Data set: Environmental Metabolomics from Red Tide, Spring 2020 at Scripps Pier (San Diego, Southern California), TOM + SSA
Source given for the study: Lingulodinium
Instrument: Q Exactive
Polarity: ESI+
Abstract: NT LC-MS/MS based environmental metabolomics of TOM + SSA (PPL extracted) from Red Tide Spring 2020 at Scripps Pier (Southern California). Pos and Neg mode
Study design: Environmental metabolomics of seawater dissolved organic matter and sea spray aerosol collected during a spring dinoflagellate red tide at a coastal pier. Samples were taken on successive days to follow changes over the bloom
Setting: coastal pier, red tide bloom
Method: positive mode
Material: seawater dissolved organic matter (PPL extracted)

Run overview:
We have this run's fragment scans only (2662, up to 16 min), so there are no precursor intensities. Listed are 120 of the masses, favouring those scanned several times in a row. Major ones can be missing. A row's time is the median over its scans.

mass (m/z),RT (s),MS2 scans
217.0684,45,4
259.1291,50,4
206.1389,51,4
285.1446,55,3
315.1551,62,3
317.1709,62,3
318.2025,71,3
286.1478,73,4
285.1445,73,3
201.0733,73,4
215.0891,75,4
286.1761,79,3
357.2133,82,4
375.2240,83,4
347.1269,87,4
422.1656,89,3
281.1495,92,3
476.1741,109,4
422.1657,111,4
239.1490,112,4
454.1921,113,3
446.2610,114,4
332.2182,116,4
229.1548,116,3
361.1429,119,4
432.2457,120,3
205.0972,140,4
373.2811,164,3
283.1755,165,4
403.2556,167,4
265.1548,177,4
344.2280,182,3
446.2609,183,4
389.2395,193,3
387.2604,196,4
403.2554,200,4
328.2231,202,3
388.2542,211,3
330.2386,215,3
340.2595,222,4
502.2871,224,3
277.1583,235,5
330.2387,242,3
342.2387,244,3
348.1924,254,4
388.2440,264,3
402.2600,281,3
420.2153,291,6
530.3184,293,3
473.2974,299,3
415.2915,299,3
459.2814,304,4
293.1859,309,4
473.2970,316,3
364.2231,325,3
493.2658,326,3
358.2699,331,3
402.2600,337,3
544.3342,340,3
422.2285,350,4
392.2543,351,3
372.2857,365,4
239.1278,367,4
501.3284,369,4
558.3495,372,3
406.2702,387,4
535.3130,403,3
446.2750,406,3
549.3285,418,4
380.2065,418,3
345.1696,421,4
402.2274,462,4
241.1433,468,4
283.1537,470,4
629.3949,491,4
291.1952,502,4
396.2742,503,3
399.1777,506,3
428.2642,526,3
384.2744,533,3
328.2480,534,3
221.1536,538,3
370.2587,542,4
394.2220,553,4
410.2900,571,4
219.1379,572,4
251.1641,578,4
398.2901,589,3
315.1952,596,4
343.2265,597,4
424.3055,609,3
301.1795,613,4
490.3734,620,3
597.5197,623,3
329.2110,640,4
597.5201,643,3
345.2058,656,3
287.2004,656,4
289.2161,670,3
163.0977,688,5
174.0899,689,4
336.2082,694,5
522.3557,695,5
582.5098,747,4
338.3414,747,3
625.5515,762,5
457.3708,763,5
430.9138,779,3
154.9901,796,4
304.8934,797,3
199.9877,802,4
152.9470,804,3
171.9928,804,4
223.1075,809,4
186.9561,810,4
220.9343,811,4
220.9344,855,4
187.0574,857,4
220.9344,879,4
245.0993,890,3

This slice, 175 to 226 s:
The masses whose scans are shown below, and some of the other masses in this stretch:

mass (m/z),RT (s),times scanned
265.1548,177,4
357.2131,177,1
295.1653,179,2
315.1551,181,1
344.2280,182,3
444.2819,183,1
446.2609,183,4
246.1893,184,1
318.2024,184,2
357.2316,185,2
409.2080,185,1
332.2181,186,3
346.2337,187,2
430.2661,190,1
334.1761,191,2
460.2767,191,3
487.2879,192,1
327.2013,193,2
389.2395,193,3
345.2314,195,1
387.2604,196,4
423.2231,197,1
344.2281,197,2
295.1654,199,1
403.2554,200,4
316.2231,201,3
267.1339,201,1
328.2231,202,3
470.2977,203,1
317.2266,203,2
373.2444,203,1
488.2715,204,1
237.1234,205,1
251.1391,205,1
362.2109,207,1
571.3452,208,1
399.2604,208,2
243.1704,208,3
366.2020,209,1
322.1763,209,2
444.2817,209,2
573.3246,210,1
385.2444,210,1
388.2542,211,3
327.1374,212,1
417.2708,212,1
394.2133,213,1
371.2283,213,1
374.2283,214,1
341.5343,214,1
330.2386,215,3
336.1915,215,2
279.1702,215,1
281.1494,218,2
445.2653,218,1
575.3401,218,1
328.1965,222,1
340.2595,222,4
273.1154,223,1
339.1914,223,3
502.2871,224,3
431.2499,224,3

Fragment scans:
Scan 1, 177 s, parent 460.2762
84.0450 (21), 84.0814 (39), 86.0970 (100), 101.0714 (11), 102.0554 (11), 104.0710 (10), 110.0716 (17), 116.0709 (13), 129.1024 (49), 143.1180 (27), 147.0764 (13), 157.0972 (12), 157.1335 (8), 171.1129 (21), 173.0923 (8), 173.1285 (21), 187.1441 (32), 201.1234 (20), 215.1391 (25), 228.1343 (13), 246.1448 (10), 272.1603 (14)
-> C20H38N5O7+; most likely C20H37N5O7 as [M+H]+. No structure assigned. Confidence 0.84.
Assigned peaks:
  272.1603 C12H22N3O4+
  246.1448 C10H20N3O4+
  228.1343 C10H18N3O3+
  215.1391 C10H19N2O3+
  201.1234 C9H17N2O3+
  187.1441 C9H19N2O2+
  173.1285 C8H17N2O2+
  173.0923 C7H13N2O3+
  171.1129 C8H15N2O2+
  157.1335 C8H17N2O+
  157.0972 C7H13N2O2+
  147.0764 C5H11N2O3+
  143.1180 C7H15N2O+
  129.1024 C6H13N2O+
  116.0709 C5H10NO2+
  110.0716 C5H8N3+
  104.0710 C4H10NO2+
  102.0554 C4H8NO2+
  101.0714 C4H9N2O+
  86.0970 C5H12N+
  84.0814 C5H10N+
  84.0450 C4H6NO+

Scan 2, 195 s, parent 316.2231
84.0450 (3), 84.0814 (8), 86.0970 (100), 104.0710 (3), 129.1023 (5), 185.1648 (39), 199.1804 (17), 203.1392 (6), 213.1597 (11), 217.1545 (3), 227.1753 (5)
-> C15H30N3O4+; most likely C15H29N3O4 as [M+H]+. No structure assigned. Confidence 0.99. Likely class: Polypeptides.
Assigned peaks:
  227.1753 C12H23N2O2+ (loss of C3H7NO2)
  213.1597 C11H21N2O2+
  203.1392 C9H19N2O3+
  199.1804 C11H23N2O+
  185.1648 C10H21N2O+
  129.1023 C6H13N2O+
  86.0970 C5H12N+
  84.0814 C5H10N+

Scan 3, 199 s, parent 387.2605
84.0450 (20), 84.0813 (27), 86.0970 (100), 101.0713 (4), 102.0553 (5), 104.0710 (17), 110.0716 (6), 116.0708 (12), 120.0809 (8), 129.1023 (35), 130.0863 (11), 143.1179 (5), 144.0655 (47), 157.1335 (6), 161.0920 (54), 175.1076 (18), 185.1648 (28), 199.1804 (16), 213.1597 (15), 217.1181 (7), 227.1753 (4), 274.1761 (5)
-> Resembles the [M+H]+ spectrum of isoleucylisoleucyllysine (CCC(C)C(N)C(=O)NC(C(=O)NC(CCCCN)C(=O)O)C(C)CC, m/z 373.2809); the precursor differs by +O -H2. (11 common, 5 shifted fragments) That gives C18H34N4O5 ([M+H]+). The formula is firmer than the structure.
Assigned peaks:
  274.1761 C12H24N3O4+
  227.1753 C12H23N2O2+
  213.1597 C11H21N2O2+
  199.1804 C11H23N2O+
  161.0920 C6H13N2O3+
  144.0655 C6H10NO3+
  130.0863 C6H12NO2+
  129.1023 C6H13N2O+
  116.0708 C5H10NO2+
  110.0716 C5H8N3+
  102.0553 C4H8NO2+
  86.0970 C5H12N+
  84.0813 C5H10N+
  84.0450 C4H6NO+

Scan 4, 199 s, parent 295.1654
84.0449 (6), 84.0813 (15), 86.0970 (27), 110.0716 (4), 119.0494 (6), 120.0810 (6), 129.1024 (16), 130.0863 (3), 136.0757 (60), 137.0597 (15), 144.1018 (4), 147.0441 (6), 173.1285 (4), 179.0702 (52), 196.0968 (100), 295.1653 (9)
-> C15H23N2O4+; most likely C15H22N2O4 as [M+H]+. No structure assigned. Confidence 0.98.
Assigned peaks:
  295.1653 precursor
  196.0968 C10H14NO3+ (loss of C5H9NO)
  179.0702 C10H11O3+
  147.0441 C9H7O2+
  137.0597 C8H9O2+
  136.0757 C8H10NO+
  129.1024 C6H13N2O+
  119.0494 C8H7O+
  86.0970 C5H12N+
  84.0813 C5H10N+
  84.0449 C4H6NO+
Candidates for C15H22N2O4 [M+H]+, with the chance of each:
  COC(=O)C(Cc1ccc(O)cc1)NC(=O)C(N)C(C)C: 18%
  something else: 82%

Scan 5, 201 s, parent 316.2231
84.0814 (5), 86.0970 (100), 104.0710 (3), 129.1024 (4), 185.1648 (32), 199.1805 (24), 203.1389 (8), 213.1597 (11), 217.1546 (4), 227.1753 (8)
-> C15H30N3O4+; most likely C15H29N3O4 as [M+H]+. No structure assigned. Confidence 0.99. Likely class: Polypeptides.
Assigned peaks:
  227.1753 C12H23N2O2+ (loss of C3H7NO2)
  217.1546 C10H21N2O3+ (loss of C5H9NO)
  213.1597 C11H21N2O2+
  203.1389 C9H19N2O3+
  199.1805 C11H23N2O+
  185.1648 C10H21N2O+
  129.1024 C6H13N2O+
  86.0970 C5H12N+
  84.0814 C5H10N+

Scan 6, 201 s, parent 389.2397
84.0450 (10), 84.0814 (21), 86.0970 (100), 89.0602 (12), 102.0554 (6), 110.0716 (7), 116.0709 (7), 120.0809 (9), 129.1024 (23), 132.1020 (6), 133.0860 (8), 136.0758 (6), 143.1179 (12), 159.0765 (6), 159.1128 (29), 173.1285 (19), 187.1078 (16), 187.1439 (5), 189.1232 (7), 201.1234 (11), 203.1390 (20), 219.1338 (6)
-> C17H33N4O6+; most likely C17H32N4O6 as [M+H]+. No structure assigned. Confidence 0.93.
Assigned peaks:
  219.1338 C9H19N2O4+
  203.1390 C9H19N2O3+
  201.1234 C9H17N2O3+
  189.1232 C8H17N2O3+
  187.1439 C9H19N2O2+
  187.1078 C8H15N2O3+
  173.1285 C8H17N2O2+
  159.1128 C7H15N2O2+
  159.0765 C6H11N2O3+
  143.1179 C7H15N2O+
  136.0758 C8H10NO+
  133.0860 C6H13O3+
  132.1020 C6H14NO2+
  129.1024 C6H13N2O+
  116.0709 C5H10NO2+
  110.0716 C5H8N3+
  102.0554 C4H8NO2+
  89.0602 C4H9O2+
  86.0970 C5H12N+
  84.0814 C5H10N+
  84.0450 C4H6NO+

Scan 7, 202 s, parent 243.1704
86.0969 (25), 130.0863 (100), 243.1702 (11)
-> C12H23N2O3+; most likely C12H22N2O3 as [M+H]+. No structure assigned. Confidence 1.00.
Assigned peaks:
  243.1702 precursor
  130.0863 C6H12NO2+
  86.0969 C5H12N+
Candidates for C12H22N2O3 [M+H]+, with the chance of each:
  CCC(C)C(N)C(=O)N1CCCCC1C(=O)O: 5%
  1-(2-amino-4-methylpentanoyl)piperidine-2-carboxylic acid, CC(C)CC(N)C(=O)N1CCCCC1C(=O)O: 5%
  something else: 90%

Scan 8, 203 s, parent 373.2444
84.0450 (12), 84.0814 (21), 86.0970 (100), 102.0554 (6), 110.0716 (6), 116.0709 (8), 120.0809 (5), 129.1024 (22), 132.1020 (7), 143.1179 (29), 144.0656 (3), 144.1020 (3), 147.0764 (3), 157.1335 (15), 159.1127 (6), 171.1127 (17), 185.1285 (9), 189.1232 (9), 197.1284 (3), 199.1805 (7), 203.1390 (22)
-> C17H33N4O5+; most likely C17H32N4O5 as [M+H]+. No structure assigned. Confidence 0.93.
Assigned peaks:
  203.1390 C9H19N2O3+
  199.1805 C11H23N2O+
  189.1232 C8H17N2O3+
  185.1285 C9H17N2O2+
  171.1127 C8H15N2O2+
  159.1127 C7H15N2O2+
  157.1335 C8H17N2O+
  143.1179 C7H15N2O+
  132.1020 C6H14NO2+
  129.1024 C6H13N2O+
  116.0709 C5H10NO2+
  110.0716 C5H8N3+
  102.0554 C4H8NO2+
  86.0970 C5H12N+
  84.0814 C5H10N+
  84.0450 C4H6NO+

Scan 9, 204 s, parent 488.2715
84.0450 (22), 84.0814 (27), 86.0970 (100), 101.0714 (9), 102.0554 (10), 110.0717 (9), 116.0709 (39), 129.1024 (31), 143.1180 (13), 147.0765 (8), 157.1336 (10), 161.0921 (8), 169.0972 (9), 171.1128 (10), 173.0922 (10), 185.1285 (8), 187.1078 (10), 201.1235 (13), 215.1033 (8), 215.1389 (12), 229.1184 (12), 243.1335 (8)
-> C21H38N5O8+; most likely C21H37N5O8 as [M+H]+. No structure assigned. This scan alone may not settle the call. Confidence 0.76.
Assigned peaks:
  243.1335 C11H19N2O4+
  229.1184 C10H17N2O4+
  215.1389 C10H19N2O3+
  215.1033 C9H15N2O4+
  201.1235 C9H17N2O3+
  187.1078 C8H15N2O3+
  185.1285 C9H17N2O2+
  173.0922 C7H13N2O3+
  171.1128 C8H15N2O2+
  169.0972 C8H13N2O2+
  161.0921 C6H13N2O3+
  157.1336 C8H17N2O+
  147.0765 C5H11N2O3+
  143.1180 C7H15N2O+
  129.1024 C6H13N2O+
  116.0709 C5H10NO2+
  110.0717 C5H8N3+
  102.0554 C4H8NO2+
  101.0714 C4H9N2O+
  86.0970 C5H12N+
  84.0814 C5H10N+
  84.0450 C4H6NO+

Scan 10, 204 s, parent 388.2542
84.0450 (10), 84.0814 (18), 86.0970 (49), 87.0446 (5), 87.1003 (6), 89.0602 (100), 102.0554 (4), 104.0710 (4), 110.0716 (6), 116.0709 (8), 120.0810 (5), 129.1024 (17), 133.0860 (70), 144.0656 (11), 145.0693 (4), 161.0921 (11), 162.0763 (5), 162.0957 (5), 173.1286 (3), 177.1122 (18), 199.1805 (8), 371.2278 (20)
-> The ion is C16H38NO9+. Confidence 0.99.
Assigned peaks:
  371.2278 C16H35O9+ (loss of NH3)
  177.1122 C8H17O4+
  162.0763 C6H12NO4+
  133.0860 C6H13O3+
  89.0602 C4H9O2+
  87.0446 C4H7O2+

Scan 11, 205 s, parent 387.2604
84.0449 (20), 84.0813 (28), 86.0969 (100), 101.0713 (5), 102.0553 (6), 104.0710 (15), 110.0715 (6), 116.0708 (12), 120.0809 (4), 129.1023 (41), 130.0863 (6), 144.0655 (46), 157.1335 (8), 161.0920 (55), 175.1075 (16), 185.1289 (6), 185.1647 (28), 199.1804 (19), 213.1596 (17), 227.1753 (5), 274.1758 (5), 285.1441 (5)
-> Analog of isoleucylisoleucyllysine (CCC(C)C(N)C(=O)NC(C(=O)NC(CCCCN)C(=O)O)C(C)CC); mass difference +13.9793, +O -H2. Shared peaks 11, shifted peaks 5. Ion C18H35N4O5+, neutral C18H34N4O5. Treat the relationship as a lead only.
Assigned peaks:
  274.1758 C12H24N3O4+
  227.1753 C12H23N2O2+
  213.1596 C11H21N2O2+
  199.1804 C11H23N2O+
  161.0920 C6H13N2O3+
  144.0655 C6H10NO3+
  130.0863 C6H12NO2+
  129.1023 C6H13N2O+
  116.0708 C5H10NO2+
  110.0715 C5H8N3+
  102.0553 C4H8NO2+
  86.0969 C5H12N+
  84.0813 C5H10N+
  84.0449 C4H6NO+

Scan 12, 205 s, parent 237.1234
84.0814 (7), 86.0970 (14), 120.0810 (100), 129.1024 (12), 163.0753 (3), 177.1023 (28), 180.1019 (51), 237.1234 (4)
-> [M+H]+ of C12H16N2O3; probably methyl (2S)-2-[(2-aminoacetyl)amino]-3-phenylpropanoate, COC(=O)C(Cc1ccccc1)NC(=O)CN or a near isomer. Confidence 0.75. Likely class: Carboxylic acids and derivatives.
Assigned peaks:
  237.1234 precursor
  180.1019 C10H14NO2+ (loss of C2H3NO)
  177.1023 C10H13N2O+ (loss of C2H4O2)
  129.1024 C6H13N2O+
  86.0970 C5H12N+
  84.0814 C5H10N+

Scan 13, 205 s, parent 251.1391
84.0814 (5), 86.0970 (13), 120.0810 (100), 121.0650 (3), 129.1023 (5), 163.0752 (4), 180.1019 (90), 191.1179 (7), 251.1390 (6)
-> [M+H]+ of C13H18N2O3; a weak lead is COC(=O)C(Cc1ccccc1)NC(=O)C(C)N or something close to it. Confidence 0.62.
Assigned peaks:
  251.1390 precursor
  191.1179 C11H15N2O+ (loss of C2H4O2)
  180.1019 C10H14NO2+ (loss of C3H5NO)
  163.0752 C10H11O2+ (loss of C3H8N2O)
  129.1023 C6H13N2O+
  86.0970 C5H12N+
  84.0814 C5H10N+

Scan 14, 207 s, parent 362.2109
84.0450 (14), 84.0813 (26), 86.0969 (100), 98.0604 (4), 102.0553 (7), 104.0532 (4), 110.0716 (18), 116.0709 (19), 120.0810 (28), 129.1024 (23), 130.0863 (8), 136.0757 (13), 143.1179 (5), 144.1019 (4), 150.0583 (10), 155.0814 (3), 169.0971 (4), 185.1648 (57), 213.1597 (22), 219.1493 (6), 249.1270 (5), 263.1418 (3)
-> [M+H]+ of C16H31N3O4S; a weak lead is Leu-Val-Met, CSCCC(NC(=O)C(NC(=O)C(N)CC(C)C)C(C)C)C(=O)O or something close to it. Confidence 0.51.
Assigned peaks:
  249.1270 C10H21N2O3S+
  219.1493 C13H19N2O+
  213.1597 C11H21N2O2+
  185.1648 C10H21N2O+
  150.0583 C5H12NO2S+
  143.1179 C7H15N2O+
  136.0757 C8H10NO+
  130.0863 C6H12NO2+
  129.1024 C6H13N2O+
  116.0709 C5H10NO2+
  110.0716 C5H8N3+
  102.0553 C4H8NO2+
  86.0969 C5H12N+
  84.0813 C5H10N+
  84.0450 C4H6NO+

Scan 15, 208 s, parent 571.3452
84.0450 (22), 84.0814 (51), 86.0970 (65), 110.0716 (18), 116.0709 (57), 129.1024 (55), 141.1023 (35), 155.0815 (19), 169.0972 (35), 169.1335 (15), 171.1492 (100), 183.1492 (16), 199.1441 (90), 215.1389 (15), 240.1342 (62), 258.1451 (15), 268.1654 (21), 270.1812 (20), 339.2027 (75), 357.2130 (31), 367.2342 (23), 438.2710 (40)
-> C26H47N6O8+; most likely C26H46N6O8 as [M+H]+. No structure assigned. Confidence 0.82.
Assigned peaks:
  438.2710 C21H36N5O5+
  357.2130 C16H29N4O5+
  270.1812 C13H24N3O3+
  268.1654 C13H22N3O3+
  258.1451 C11H20N3O4+
  240.1342 C11H18N3O3+
  215.1389 C10H19N2O3+
  199.1441 C10H19N2O2+
  183.1492 C10H19N2O+
  171.1492 C9H19N2O+
  169.1335 C9H17N2O+
  169.0972 C8H13N2O2+
  155.0815 C7H11N2O2+
  141.1023 C7H13N2O+
  129.1024 C6H13N2O+
  116.0709 C5H10NO2+
  110.0716 C5H8N3+
  86.0970 C5H12N+
  84.0814 C5H10N+
  84.0450 C4H6NO+

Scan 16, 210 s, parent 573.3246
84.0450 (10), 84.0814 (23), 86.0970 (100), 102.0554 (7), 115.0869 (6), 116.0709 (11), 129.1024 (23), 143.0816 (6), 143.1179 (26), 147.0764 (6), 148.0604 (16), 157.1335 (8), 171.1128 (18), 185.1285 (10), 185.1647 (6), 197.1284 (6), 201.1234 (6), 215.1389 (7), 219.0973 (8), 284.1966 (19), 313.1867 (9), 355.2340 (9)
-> C25H45N6O9+; most likely C25H44N6O9 as [M+H]+. No structure assigned. Confidence 0.82.
Assigned peaks:
  284.1966 C14H26N3O3+
  219.0973 C8H15N2O5+
  215.1389 C10H19N2O3+
  201.1234 C9H17N2O3+
  197.1284 C10H17N2O2+
  185.1647 C10H21N2O+
  185.1285 C9H17N2O2+
  171.1128 C8H15N2O2+
  157.1335 C8H17N2O+
  148.0604 C5H10NO4+
  147.0764 C5H11N2O3+
  143.1179 C7H15N2O+
  143.0816 C6H11N2O2+
  129.1024 C6H13N2O+
  116.0709 C5H10NO2+
  115.0869 C5H11N2O+
  102.0554 C4H8NO2+
  86.0970 C5H12N+
  84.0814 C5H10N+
  84.0450 C4H6NO+

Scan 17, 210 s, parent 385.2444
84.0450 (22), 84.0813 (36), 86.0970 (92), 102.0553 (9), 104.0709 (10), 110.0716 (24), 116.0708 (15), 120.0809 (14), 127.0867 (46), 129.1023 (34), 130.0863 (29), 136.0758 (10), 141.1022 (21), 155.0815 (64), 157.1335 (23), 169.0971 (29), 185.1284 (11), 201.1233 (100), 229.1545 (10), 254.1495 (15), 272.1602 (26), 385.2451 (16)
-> C18H33N4O5+; most likely C18H32N4O5 as [M+H]+. No structure assigned. This scan alone may not settle the call. Confidence 0.91.
Assigned peaks:
  385.2451 precursor
  272.1602 C12H22N3O4+
  254.1495 C12H20N3O3+
  229.1545 C11H21N2O3+
  201.1233 C9H17N2O3+
  185.1284 C9H17N2O2+
  169.0971 C8H13N2O2+
  157.1335 C8H17N2O+
  155.0815 C7H11N2O2+
  141.1022 C7H13N2O+
  136.0758 C8H10NO+
  130.0863 C6H12NO2+
  129.1023 C6H13N2O+
  127.0867 C6H11N2O+
  116.0708 C5H10NO2+
  110.0716 C5H8N3+
  104.0709 C4H10NO2+
  102.0553 C4H8NO2+
  86.0970 C5H12N+
  84.0813 C5H10N+
  84.0450 C4H6NO+

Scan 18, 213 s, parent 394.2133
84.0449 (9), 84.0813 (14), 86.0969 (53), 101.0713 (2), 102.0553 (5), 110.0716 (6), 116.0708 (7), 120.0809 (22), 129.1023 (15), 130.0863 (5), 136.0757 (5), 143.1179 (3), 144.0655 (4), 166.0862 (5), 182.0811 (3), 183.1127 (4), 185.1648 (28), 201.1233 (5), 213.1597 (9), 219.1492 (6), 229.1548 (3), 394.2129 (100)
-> By mass alone: 144.0655 C6H10NO3+, 143.1179 C7H15N2O+, 136.0757 C8H10NO+, 130.0863 C6H12NO2+, 129.1023 C6H13N2O+, 116.0708 C5H10NO2+, 110.0716 C5H8N3+, 102.0553 C4H8NO2+, 86.0969 C5H12N+, 84.0813 C5H10N+, 84.0449 C4H6NO+. Possible markers: 86.0969 (leucine or isoleucine immonium), 84.0813 (lysine or pipecolate immonium), 84.0449 (glutamate or glutamine fragment). Tentative formulas, best first: C23H28N3O3+ 0.15. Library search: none.

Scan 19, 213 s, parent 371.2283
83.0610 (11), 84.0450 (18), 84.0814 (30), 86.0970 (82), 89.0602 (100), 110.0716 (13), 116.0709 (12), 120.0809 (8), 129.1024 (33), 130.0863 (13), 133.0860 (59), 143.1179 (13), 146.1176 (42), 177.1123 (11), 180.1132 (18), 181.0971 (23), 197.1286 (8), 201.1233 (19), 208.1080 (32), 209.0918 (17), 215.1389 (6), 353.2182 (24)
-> Precursor loses H2O to 353.2182. Tentative formulas, best first: C17H31N4O5+ 0.82. The first would be C17H30N4O5 as [M+H]+. If C17H31N4O5+: assigned ions: 353.2182 C17H29N4O4+, 215.1389 C10H19N2O3+, 209.0918 C10H13N2O3+, 208.1080 C10H14N3O2+, 201.1233 C9H17N2O3+, 197.1286 C10H17N2O2+, 181.0971 C9H13N2O2+, 180.1132 C9H14N3O+, 146.1176 C7H16NO2+, 143.1179 C7H15N2O+, 130.0863 C6H12NO2+, 129.1024 C6H13N2O+, 116.0709 C5H10NO2+, 110.0716 C5H8N3+, 86.0970 C5H12N+, 84.0814 C5H10N+, 84.0450 C4H6NO+, 83.0610 C4H7N2+. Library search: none.

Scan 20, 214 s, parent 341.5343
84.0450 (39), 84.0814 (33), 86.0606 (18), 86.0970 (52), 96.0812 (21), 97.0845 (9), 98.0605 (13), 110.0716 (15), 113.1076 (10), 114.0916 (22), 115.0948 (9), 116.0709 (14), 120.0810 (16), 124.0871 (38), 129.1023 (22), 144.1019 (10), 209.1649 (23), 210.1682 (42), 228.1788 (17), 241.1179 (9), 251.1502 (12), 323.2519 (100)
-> By mass alone: 129.1023 C6H13N2O+, 124.0871 C6H10N3+, 116.0709 C5H10NO2+, 114.0916 C6H12NO+, 113.1076 C6H13N2+, 110.0716 C5H8N3+, 98.0605 C5H8NO+, 96.0812 C6H10N+, 86.0970 C5H12N+, 86.0606 C4H8NO+, 84.0814 C5H10N+, 84.0450 C4H6NO+. Possible markers: 110.0716 (histidine immonium), 86.0970 (leucine or isoleucine immonium), 84.0814 (lysine or pipecolate immonium). No confident formula. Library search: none.

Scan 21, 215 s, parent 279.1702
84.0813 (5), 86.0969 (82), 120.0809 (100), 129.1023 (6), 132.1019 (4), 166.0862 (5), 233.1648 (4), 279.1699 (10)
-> [M+H]+ of C15H22N2O3; a weak lead is H-Phe-Leu-OH, CC(C)CC(NC(=O)C(N)Cc1ccccc1)C(=O)O or something close to it. Confidence 0.53.
Assigned peaks:
  279.1699 precursor
  166.0862 C9H12NO2+
  132.1019 C6H14NO2+
  129.1023 C6H13N2O+
  86.0969 C5H12N+
  84.0813 C5H10N+

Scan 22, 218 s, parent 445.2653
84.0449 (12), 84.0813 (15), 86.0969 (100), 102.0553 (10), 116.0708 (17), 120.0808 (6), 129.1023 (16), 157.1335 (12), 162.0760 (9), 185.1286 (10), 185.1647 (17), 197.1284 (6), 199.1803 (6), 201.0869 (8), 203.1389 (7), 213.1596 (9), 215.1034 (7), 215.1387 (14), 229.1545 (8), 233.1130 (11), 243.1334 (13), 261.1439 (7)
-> C20H37N4O7+; most likely C20H36N4O7 as [M+H]+. No structure assigned. Confidence 0.82.
Assigned peaks:
  261.1439 C11H21N2O5+
  243.1334 C11H19N2O4+
  233.1130 C9H17N2O5+
  229.1545 C11H21N2O3+
  215.1387 C10H19N2O3+
  215.1034 C9H15N2O4+
  213.1596 C11H21N2O2+
  203.1389 C9H19N2O3+
  201.0869 C8H13N2O4+
  199.1803 C11H23N2O+
  197.1284 C10H17N2O2+
  185.1647 C10H21N2O+
  185.1286 C9H17N2O2+
  162.0760 C6H12NO4+
  157.1335 C8H17N2O+
  129.1023 C6H13N2O+
  116.0708 C5H10NO2+
  102.0553 C4H8NO2+
  86.0969 C5H12N+
  84.0813 C5H10N+
  84.0449 C4H6NO+

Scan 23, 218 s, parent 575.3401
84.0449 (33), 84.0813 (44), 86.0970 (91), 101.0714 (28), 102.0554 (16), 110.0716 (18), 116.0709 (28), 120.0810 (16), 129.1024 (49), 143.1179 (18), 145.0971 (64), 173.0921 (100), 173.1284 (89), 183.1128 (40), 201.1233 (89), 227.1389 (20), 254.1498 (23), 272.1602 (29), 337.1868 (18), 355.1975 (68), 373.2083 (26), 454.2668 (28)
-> Best ion formula, uncertain: C25H47N6O9+. Confidence 0.84.
Assigned peaks:
  454.2668 C21H36N5O6+
  373.2083 C16H29N4O6+
  272.1602 C12H22N3O4+
  254.1498 C12H20N3O3+
  227.1389 C11H19N2O3+
  201.1233 C9H17N2O3+
  183.1128 C9H15N2O2+
  173.1284 C8H17N2O2+
  173.0921 C7H13N2O3+
  145.0971 C6H13N2O2+
  143.1179 C7H15N2O+
  129.1024 C6H13N2O+
  116.0709 C5H10NO2+
  110.0716 C5H8N3+
  102.0554 C4H8NO2+
  101.0714 C4H9N2O+
  86.0970 C5H12N+
  84.0813 C5H10N+
  84.0449 C4H6NO+

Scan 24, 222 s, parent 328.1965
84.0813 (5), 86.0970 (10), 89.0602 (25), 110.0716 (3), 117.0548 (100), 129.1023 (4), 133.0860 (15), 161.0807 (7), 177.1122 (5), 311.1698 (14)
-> [M+NH4]+ of C13H26O8; a weak lead is COC(=O)COCCOCCOCCOCCOCCO or something close to it. Confidence 0.51.
Assigned peaks:
  311.1698 C13H27O8+ (loss of NH3)
  177.1122 C8H17O4+
  161.0807 C7H13O4+
  133.0860 C6H13O3+
  117.0548 C5H9O3+
  89.0602 C4H9O2+
Candidates for C13H26O8 [M+NH4]+, with the chance of each:
  COC(=O)COCCOCCOCCOCCOCCO: 37%
  something else: 63%

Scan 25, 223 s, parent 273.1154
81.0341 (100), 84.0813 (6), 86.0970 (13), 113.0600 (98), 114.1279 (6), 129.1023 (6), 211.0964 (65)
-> By mass alone: 113.0600 C6H9O2+, 81.0341 C5H5O+. No confident formula. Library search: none.

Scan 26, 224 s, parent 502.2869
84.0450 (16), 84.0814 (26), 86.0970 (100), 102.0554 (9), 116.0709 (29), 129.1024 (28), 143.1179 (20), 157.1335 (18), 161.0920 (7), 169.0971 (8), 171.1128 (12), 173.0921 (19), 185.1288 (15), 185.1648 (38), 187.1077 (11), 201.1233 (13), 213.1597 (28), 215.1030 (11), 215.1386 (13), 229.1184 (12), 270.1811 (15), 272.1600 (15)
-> Best ion formula, uncertain: C22H40N5O8+. This spectrum alone may not be enough to confirm it. Confidence 0.54.
Assigned peaks:
  272.1600 C12H22N3O4+
  270.1811 C13H24N3O3+
  229.1184 C10H17N2O4+
  215.1386 C10H19N2O3+
  215.1030 C9H15N2O4+
  213.1597 C11H21N2O2+
  201.1233 C9H17N2O3+
  187.1077 C8H15N2O3+
  185.1648 C10H21N2O+
  185.1288 C9H17N2O2+
  173.0921 C7H13N2O3+
  171.1128 C8H15N2O2+
  169.0971 C8H13N2O2+
  161.0920 C6H13N2O3+
  157.1335 C8H17N2O+
  143.1179 C7H15N2O+
  129.1024 C6H13N2O+
  116.0709 C5H10NO2+
  102.0554 C4H8NO2+
  86.0970 C5H12N+
  84.0814 C5H10N+
  84.0450 C4H6NO+

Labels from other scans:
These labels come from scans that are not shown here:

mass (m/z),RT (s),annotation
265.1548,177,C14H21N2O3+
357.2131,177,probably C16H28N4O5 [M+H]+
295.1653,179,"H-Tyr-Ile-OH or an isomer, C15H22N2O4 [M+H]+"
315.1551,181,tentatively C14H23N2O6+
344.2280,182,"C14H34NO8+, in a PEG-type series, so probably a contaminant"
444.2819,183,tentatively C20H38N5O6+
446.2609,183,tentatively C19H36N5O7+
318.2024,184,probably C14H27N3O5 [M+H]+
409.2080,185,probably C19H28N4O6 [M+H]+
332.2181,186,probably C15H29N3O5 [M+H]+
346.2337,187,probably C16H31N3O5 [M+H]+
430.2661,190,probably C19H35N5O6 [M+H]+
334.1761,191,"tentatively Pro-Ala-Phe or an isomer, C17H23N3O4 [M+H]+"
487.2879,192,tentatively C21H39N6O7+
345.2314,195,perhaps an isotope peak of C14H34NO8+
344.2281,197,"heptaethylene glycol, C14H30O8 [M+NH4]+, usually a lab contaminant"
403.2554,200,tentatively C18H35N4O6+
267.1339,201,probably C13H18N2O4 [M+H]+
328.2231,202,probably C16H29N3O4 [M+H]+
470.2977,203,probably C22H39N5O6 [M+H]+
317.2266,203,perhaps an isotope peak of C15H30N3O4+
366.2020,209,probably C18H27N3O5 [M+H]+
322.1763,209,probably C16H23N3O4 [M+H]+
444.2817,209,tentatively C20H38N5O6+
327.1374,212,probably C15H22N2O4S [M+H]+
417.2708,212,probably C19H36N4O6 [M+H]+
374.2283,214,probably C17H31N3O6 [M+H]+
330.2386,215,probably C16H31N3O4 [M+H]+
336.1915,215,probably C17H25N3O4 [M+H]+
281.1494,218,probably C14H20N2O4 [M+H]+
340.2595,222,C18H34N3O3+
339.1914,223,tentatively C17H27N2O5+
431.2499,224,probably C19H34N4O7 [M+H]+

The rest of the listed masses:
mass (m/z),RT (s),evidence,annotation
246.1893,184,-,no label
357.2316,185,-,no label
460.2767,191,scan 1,probably C20H37N5O7 [M+H]+
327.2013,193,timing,"probably [M+H]+ of the molecule that gives 344.2281 (heptaethylene glycol), usually a lab contaminant"
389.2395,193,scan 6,probably C17H32N4O6 [M+H]+
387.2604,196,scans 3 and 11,probably C18H34N4O5 [M+H]+
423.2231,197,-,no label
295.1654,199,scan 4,probably C15H22N2O4 [M+H]+
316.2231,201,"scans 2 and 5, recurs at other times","probably C15H29N3O4 [M+H]+ (perhaps background, or a peak's tail)"
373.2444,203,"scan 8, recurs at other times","probably C17H32N4O5 [M+H]+ (perhaps background, or a peak's tail)"
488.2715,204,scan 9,probably C21H37N5O8 [M+H]+
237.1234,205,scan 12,"likely methyl (2S)-2-[(2-aminoacetyl)amino]-3-phenylpropanoate or an isomer, C12H16N2O3 [M+H]+"
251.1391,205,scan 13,"tentatively COC(=O)C(Cc1ccccc1)NC(=O)C(C)N or an isomer, C13H18N2O3 [M+H]+"
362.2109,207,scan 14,"tentatively Leu-Val-Met or an isomer, C16H31N3O4S [M+H]+"
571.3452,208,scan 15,probably C26H46N6O8 [M+H]+
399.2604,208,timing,probably [M+H-H2O]+ of the molecule that gives 417.2708 (C19H36N4O6)
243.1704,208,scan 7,probably C12H22N2O3 [M+H]+
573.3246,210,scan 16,probably C25H44N6O9 [M+H]+
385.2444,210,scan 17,probably C18H32N4O5 [M+H]+
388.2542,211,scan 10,"C16H38NO9+, in a PEG-type series, so probably a contaminant"
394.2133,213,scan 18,no label
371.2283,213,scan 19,no label
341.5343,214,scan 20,no label
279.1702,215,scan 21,"tentatively H-Phe-Leu-OH or an isomer, C15H22N2O3 [M+H]+"
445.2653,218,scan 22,probably C20H36N4O7 [M+H]+
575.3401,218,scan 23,tentatively C25H47N6O9+
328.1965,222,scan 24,"tentatively COC(=O)COCCOCCOCCOCCOCCO or an isomer, C13H26O8 [M+NH4]+, usually a lab contaminant"
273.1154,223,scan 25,no label
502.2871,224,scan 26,tentatively C22H40N5O8+

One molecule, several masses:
- At 197 s, 2 masses probably come from one molecule, heptaethylene glycol (C14H30O8), usually a lab contaminant: 344.2281 [M+NH4]+ and 327.2013 [M+H]+.
- At 212 s, 2 masses probably come from one molecule, C19H36N4O6: 417.2708 [M+H]+ and 399.2604 [M+H-H2O]+.